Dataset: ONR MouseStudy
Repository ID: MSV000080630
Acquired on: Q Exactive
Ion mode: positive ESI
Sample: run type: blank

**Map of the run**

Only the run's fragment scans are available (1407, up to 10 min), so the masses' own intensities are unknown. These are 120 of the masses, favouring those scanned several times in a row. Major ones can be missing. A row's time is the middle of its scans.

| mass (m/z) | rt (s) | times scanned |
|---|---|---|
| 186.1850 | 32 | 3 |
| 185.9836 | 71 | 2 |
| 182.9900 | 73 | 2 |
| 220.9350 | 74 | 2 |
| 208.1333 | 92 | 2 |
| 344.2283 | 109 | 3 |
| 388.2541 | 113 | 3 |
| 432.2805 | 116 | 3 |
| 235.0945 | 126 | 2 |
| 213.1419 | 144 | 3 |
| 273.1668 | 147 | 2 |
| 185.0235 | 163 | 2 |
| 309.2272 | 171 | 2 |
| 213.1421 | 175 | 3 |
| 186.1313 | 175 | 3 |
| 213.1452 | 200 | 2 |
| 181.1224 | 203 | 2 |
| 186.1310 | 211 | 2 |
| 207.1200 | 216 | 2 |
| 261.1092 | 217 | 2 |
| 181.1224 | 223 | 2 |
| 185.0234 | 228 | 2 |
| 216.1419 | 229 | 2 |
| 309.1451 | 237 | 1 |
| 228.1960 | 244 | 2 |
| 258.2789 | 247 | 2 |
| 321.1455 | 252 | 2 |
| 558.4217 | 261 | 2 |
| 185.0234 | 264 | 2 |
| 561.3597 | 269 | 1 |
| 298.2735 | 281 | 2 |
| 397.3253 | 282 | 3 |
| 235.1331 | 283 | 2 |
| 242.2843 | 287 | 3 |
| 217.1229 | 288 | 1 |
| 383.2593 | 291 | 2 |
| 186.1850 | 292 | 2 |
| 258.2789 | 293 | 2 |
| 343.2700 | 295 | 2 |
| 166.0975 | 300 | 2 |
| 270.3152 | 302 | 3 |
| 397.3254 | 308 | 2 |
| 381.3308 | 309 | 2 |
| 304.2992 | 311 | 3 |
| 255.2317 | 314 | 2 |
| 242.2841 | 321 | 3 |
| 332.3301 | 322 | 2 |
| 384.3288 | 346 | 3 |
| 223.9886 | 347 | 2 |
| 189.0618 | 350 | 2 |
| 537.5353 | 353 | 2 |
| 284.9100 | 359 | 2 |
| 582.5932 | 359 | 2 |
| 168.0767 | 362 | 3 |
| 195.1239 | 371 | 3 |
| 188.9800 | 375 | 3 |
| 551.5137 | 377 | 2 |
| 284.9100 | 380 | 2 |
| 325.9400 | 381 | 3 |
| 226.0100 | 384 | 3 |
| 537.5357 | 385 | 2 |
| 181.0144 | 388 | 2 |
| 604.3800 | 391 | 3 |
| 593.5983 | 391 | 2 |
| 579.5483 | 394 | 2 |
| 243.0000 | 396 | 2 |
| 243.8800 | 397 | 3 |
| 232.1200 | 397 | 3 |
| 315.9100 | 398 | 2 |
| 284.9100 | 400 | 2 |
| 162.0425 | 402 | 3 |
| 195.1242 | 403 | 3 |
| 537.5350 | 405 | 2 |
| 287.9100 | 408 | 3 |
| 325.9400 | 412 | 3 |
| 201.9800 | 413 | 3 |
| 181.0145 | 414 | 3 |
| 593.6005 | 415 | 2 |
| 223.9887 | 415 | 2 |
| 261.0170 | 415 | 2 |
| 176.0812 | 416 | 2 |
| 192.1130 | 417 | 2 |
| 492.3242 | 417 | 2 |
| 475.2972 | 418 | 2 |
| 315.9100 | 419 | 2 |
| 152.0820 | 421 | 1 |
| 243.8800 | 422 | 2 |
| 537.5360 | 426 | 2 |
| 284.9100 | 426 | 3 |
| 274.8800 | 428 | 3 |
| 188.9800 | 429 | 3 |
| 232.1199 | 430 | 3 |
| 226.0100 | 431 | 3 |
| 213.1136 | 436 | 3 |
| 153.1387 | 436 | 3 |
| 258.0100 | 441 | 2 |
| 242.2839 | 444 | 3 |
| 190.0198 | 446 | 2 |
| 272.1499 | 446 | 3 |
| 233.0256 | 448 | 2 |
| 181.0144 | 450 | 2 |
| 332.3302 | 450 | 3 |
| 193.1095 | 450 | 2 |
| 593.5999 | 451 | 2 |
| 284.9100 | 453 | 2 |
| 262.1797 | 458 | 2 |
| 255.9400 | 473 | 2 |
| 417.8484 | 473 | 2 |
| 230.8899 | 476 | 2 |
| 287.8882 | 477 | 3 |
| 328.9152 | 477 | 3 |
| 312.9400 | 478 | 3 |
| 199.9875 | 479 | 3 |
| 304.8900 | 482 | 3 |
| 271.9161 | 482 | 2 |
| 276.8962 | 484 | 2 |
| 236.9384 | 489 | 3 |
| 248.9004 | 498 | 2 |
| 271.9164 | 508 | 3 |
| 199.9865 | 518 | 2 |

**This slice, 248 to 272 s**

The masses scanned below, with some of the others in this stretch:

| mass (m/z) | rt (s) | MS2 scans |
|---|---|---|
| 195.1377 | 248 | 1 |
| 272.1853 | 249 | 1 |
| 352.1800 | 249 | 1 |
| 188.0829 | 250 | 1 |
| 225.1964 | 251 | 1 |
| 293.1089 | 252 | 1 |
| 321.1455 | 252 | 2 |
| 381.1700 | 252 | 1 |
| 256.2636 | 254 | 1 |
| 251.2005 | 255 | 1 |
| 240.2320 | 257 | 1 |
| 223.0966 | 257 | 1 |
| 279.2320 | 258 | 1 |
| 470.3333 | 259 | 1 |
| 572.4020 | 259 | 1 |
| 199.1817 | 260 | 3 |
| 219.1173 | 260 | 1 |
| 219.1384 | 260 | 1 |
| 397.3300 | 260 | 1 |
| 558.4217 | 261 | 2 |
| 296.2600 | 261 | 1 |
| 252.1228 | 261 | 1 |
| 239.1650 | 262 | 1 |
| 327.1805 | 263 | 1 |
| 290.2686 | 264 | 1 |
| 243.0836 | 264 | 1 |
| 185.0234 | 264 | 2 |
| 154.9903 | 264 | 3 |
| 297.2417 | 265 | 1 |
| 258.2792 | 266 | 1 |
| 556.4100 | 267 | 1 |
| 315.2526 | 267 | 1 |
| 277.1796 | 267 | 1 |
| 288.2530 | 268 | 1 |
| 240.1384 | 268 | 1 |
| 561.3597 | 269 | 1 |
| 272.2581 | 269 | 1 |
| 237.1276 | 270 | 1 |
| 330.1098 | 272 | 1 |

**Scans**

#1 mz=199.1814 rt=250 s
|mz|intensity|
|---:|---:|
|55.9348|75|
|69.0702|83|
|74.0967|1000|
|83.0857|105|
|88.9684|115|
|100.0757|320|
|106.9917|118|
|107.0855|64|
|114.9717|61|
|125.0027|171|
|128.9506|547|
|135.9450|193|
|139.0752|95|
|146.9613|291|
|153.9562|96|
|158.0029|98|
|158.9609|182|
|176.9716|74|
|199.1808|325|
Tentative composition C11H23N2O+. This spectrum alone may not be enough to confirm it.

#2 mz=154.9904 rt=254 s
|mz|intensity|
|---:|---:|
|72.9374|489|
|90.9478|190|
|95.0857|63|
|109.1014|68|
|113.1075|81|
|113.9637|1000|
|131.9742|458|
Reads as inorganic or metal-containing ion. Confidence 0.80.

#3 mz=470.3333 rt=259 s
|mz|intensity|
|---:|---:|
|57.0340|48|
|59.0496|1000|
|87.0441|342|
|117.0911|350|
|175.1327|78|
Tentative composition C22H48NO9+. Confidence 0.72.
Annotated peaks:
175.1327 = C9H19O3+
117.0911 = C6H13O2+
87.0441 = C4H7O2+
59.0496 = C3H7O+
57.0340 = C3H5O+

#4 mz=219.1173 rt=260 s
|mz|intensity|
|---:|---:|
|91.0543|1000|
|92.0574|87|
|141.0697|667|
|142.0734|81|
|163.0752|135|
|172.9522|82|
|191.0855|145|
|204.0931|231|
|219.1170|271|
Tentative composition C17H15+. This spectrum alone may not be enough to confirm it. Confidence 0.64.
Annotated peaks:
219.1170 = precursor
204.0931 = C16H12+•
191.0855 = C15H11+ loss of C2H4
141.0697 = C11H9+ loss of C6H6
91.0543 = C7H7+

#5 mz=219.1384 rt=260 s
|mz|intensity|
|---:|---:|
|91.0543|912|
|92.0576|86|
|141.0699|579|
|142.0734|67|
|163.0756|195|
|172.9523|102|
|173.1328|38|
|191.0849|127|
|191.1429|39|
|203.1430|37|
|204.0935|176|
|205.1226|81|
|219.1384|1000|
Composition C14H19O2+; not identified further. Confidence 0.98.
Annotated peaks:
219.1384 = precursor
205.1226 = C13H17O2+ loss of CH2
191.1429 = C13H19O+ loss of CO
173.1328 = C13H17+ loss of CH2O2
163.0756 = C10H11O2+ loss of C4H8
141.0699 = C11H9+
91.0543 = C7H7+

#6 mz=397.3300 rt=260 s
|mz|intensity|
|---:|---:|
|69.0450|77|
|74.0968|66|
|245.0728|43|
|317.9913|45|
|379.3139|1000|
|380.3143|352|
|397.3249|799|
Fragments with one fitting formula: 74.0968 C4H12N+, 69.0450 C3H5N2+.

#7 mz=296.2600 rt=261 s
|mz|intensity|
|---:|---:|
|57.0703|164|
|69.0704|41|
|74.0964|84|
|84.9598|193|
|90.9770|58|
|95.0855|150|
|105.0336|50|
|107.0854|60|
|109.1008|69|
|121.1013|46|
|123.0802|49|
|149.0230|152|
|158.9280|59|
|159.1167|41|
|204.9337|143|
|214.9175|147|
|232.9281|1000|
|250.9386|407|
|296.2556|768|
Reads as inorganic or metal-containing ion. Confidence 0.80.

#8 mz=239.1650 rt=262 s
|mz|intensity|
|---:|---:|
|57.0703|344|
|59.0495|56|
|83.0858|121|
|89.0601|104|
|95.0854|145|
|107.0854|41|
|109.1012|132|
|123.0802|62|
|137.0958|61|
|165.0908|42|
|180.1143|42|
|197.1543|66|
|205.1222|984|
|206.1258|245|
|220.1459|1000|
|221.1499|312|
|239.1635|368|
Tentative composition C14H23O3+. Confidence 0.87.
Annotated peaks:
239.1635 = precursor
220.1459 = C14H20O2+•
205.1222 = C13H17O2+
197.1543 = C12H21O2+ loss of C2H2O
165.0908 = C10H13O2+ loss of C4H10O
137.0958 = C9H13O+
123.0802 = C8H11O+
109.1012 = C8H13+
107.0854 = C8H11+
95.0854 = C7H11+
83.0858 = C6H11+
59.0495 = C3H7O+
57.0703 = C4H9+

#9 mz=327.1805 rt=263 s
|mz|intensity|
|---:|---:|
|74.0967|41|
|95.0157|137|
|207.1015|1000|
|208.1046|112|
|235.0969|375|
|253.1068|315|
C17H27O6+; most likely C17H26O6 as [M+H]+. No structure assigned. Confidence 0.84.
Annotated peaks:
253.1068 = C13H17O5+ loss of C4H10O
207.1015 = C12H15O3+

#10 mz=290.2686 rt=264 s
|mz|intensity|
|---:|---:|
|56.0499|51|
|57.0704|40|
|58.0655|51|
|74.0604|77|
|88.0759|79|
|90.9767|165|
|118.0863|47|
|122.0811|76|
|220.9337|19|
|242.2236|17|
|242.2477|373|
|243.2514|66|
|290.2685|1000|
C16H36NO3+; most likely C16H35NO3 as [M+H]+. No structure assigned. Confidence 0.89.
Possible structures for C16H35NO3 [M+H]+ (probability):
0.49 N,N-bis(2-hydroxyethyl)dodecan-1-amine oxide, CCCCCCCCCCCC[N+]([O-])(CCO)CCO
0.51 other
Annotated peaks:
290.2685 = precursor
242.2477 = C15H32NO+ loss of CH4O2
122.0811 = C4H12NO3+
118.0863 = C5H12NO2+
88.0759 = C4H10NO+
74.0604 = C3H8NO+
58.0655 = C3H8N+
57.0704 = C4H9+
56.0499 = C3H6N+

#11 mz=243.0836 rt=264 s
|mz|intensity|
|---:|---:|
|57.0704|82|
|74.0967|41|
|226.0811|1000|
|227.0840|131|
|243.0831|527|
Fragments with one fitting formula: 57.0704 C4H9+. Formula candidates: C15H15OS+ 0.84; C9H16NaO6+ 0.08.

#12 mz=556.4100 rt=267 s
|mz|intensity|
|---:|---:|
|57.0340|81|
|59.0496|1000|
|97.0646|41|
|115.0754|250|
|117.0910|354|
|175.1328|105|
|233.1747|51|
Fragments with one fitting formula: 59.0496 C3H7O+, 57.0340 C3H5O+. Formula candidates: C33H54N3O4+ 0.23.

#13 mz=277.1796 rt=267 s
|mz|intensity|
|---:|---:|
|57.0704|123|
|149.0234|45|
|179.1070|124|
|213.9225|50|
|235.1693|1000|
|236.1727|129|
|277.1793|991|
[M+H]+ of C17H24O3; a weak lead is (2,6-ditert-butyl-4-formylphenyl) acetate, CC(=O)Oc1c(C(C)(C)C)cc(C=O)cc1C(C)(C)C or something close to it. Confidence 0.50.
Possible structures for C17H24O3 [M+H]+ (probability):
0.38 (2,6-ditert-butyl-4-formylphenyl) acetate, CC(=O)Oc1c(C(C)(C)C)cc(C=O)cc1C(C)(C)C
0.05 (2,4-ditert-butyl-6-formylphenyl) acetate, CC(=O)Oc1c(C=O)cc(C(C)(C)C)cc1C(C)(C)C
0.03 (3,6-ditert-butyl-2-formylphenyl) acetate, CC(=O)Oc1c(C(C)(C)C)ccc(C(C)(C)C)c1C=O
0.03 CC(=O)OC=C1C=C(C(C)(C)C)C(=O)C(C(C)(C)C)=C1
0.51 other
Annotated peaks:
277.1793 = precursor
235.1693 = C15H23O2+ loss of C2H2O
179.1070 = C11H15O2+ loss of C6H10O
149.0234 = C8H5O3+
57.0704 = C4H9+

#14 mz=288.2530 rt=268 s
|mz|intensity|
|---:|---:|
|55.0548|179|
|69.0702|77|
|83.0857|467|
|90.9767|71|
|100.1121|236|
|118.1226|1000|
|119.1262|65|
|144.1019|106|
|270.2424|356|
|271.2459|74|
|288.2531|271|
C16H34NO3+; most likely C16H33NO3 as [M+H]+. No structure assigned. Confidence 0.96.
Annotated peaks:
288.2531 = precursor
270.2424 = C16H32NO2+ loss of H2O
144.1019 = C7H14NO2+
118.1226 = C6H16NO+
100.1121 = C6H14N+
83.0857 = C6H11+
69.0702 = C5H9+
55.0548 = C4H7+

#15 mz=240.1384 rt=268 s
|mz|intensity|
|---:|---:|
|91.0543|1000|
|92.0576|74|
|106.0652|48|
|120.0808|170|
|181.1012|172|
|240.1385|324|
Tentatively N,N-dibenzylacetamide, CC(=O)N(Cc1ccccc1)Cc1ccccc1 (C16H17NO, [M+H]+). Confidence 0.58. Likely class: Benzene and substituted derivatives.
Possible structures for C16H17NO [M+H]+ (probability):
0.58 N,N-dibenzylacetamide, CC(=O)N(Cc1ccccc1)Cc1ccccc1
0.42 other
Annotated peaks:
240.1385 = precursor
181.1012 = C14H13+ loss of C2H5NO
120.0808 = C8H10N+
106.0652 = C7H8N+
91.0543 = C7H7+

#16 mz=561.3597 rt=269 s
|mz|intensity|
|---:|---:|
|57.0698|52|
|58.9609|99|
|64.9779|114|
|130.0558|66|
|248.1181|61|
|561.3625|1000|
Tentative composition C27H54NaO10+. Another ion of the same compound would help confirm this.

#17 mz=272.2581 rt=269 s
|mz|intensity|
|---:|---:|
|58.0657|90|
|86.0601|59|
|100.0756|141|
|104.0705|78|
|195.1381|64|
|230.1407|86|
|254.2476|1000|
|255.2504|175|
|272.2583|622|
C16H34NO2+; most likely C16H33NO2 as [M+H]+. No structure assigned. Confidence 0.78.
Possible structures for C16H33NO2 [M+H]+ (probability):
0.11 CCCCCCCCCCCCN1CCOC(O)C1 (in silico)
0.89 other
Annotated peaks:
272.2583 = precursor
254.2476 = C16H32NO+ loss of H2O
104.0705 = C4H10NO2+
100.0756 = C5H10NO+
86.0601 = C4H8NO+
58.0657 = C3H8N+

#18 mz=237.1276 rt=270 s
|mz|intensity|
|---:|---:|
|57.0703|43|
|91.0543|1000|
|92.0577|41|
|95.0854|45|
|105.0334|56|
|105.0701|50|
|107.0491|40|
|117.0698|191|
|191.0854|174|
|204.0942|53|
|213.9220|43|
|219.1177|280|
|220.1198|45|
Composition C17H17O+; not identified further. Confidence 1.00.
Annotated peaks:
219.1177 = C17H15+ loss of H2O
191.0854 = C15H11+ loss of C2H6O
117.0698 = C9H9+
107.0491 = C7H7O+
105.0701 = C8H9+
105.0334 = C7H5O+
95.0854 = C7H11+
91.0543 = C7H7+
57.0703 = C4H9+

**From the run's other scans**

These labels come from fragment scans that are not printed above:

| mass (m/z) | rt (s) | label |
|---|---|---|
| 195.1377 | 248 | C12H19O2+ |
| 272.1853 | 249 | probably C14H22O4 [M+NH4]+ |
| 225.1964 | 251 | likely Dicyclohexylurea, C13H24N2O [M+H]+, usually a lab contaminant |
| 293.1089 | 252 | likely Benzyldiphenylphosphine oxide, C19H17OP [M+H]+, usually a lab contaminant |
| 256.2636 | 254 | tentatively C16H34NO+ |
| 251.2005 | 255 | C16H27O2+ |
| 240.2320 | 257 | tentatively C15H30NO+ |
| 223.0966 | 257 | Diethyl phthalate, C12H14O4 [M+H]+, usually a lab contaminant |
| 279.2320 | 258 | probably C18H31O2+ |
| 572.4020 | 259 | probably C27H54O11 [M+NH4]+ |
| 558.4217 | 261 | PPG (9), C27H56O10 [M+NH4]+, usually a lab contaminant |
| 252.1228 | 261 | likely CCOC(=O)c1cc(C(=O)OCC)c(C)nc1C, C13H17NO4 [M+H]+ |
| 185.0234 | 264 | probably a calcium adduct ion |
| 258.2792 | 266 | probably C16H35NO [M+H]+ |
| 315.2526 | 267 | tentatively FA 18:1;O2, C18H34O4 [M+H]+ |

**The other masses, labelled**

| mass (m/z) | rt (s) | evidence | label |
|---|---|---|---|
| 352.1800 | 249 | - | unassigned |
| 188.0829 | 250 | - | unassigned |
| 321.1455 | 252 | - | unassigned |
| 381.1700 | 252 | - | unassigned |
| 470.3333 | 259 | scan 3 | tentatively C22H48NO9+ |
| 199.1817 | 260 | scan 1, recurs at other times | tentatively C11H23N2O+ (perhaps background, or a peak's tail) |
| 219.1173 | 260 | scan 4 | tentatively C17H15+ |
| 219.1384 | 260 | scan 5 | C14H19O2+ |
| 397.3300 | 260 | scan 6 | unassigned |
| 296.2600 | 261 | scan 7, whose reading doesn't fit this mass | unassigned |
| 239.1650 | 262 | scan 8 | tentatively C14H23O3+ |
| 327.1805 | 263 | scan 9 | probably C17H26O6 [M+H]+ |
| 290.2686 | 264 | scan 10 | probably C16H35NO3 [M+H]+ |
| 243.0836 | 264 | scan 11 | unassigned |
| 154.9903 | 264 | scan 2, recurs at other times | probably an inorganic or metal-containing ion (perhaps background, or a peak's tail) |
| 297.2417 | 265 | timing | probably [M+H-H2O]+ of the molecule that gives 315.2526 (tentatively FA 18:1;O2) |
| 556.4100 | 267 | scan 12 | unassigned |
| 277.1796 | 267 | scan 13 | tentatively (2,6-ditert-butyl-4-formylphenyl) acetate or an isomer, C17H24O3 [M+H]+, usually a lab contaminant |
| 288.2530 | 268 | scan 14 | probably C16H33NO3 [M+H]+ |
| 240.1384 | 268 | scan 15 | tentatively N,N-dibenzylacetamide, C16H17NO [M+H]+ |
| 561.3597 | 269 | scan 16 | tentatively C27H54NaO10+ |
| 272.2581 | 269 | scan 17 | probably C16H33NO2 [M+H]+ |
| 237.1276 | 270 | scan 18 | C17H17O+ |
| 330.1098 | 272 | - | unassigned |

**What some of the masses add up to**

- At 267 s, 2 masses probably come from one molecule, tentatively FA 18:1;O2 (C18H34O4): 315.2526 [M+H]+ and 297.2417 [M+H-H2O]+.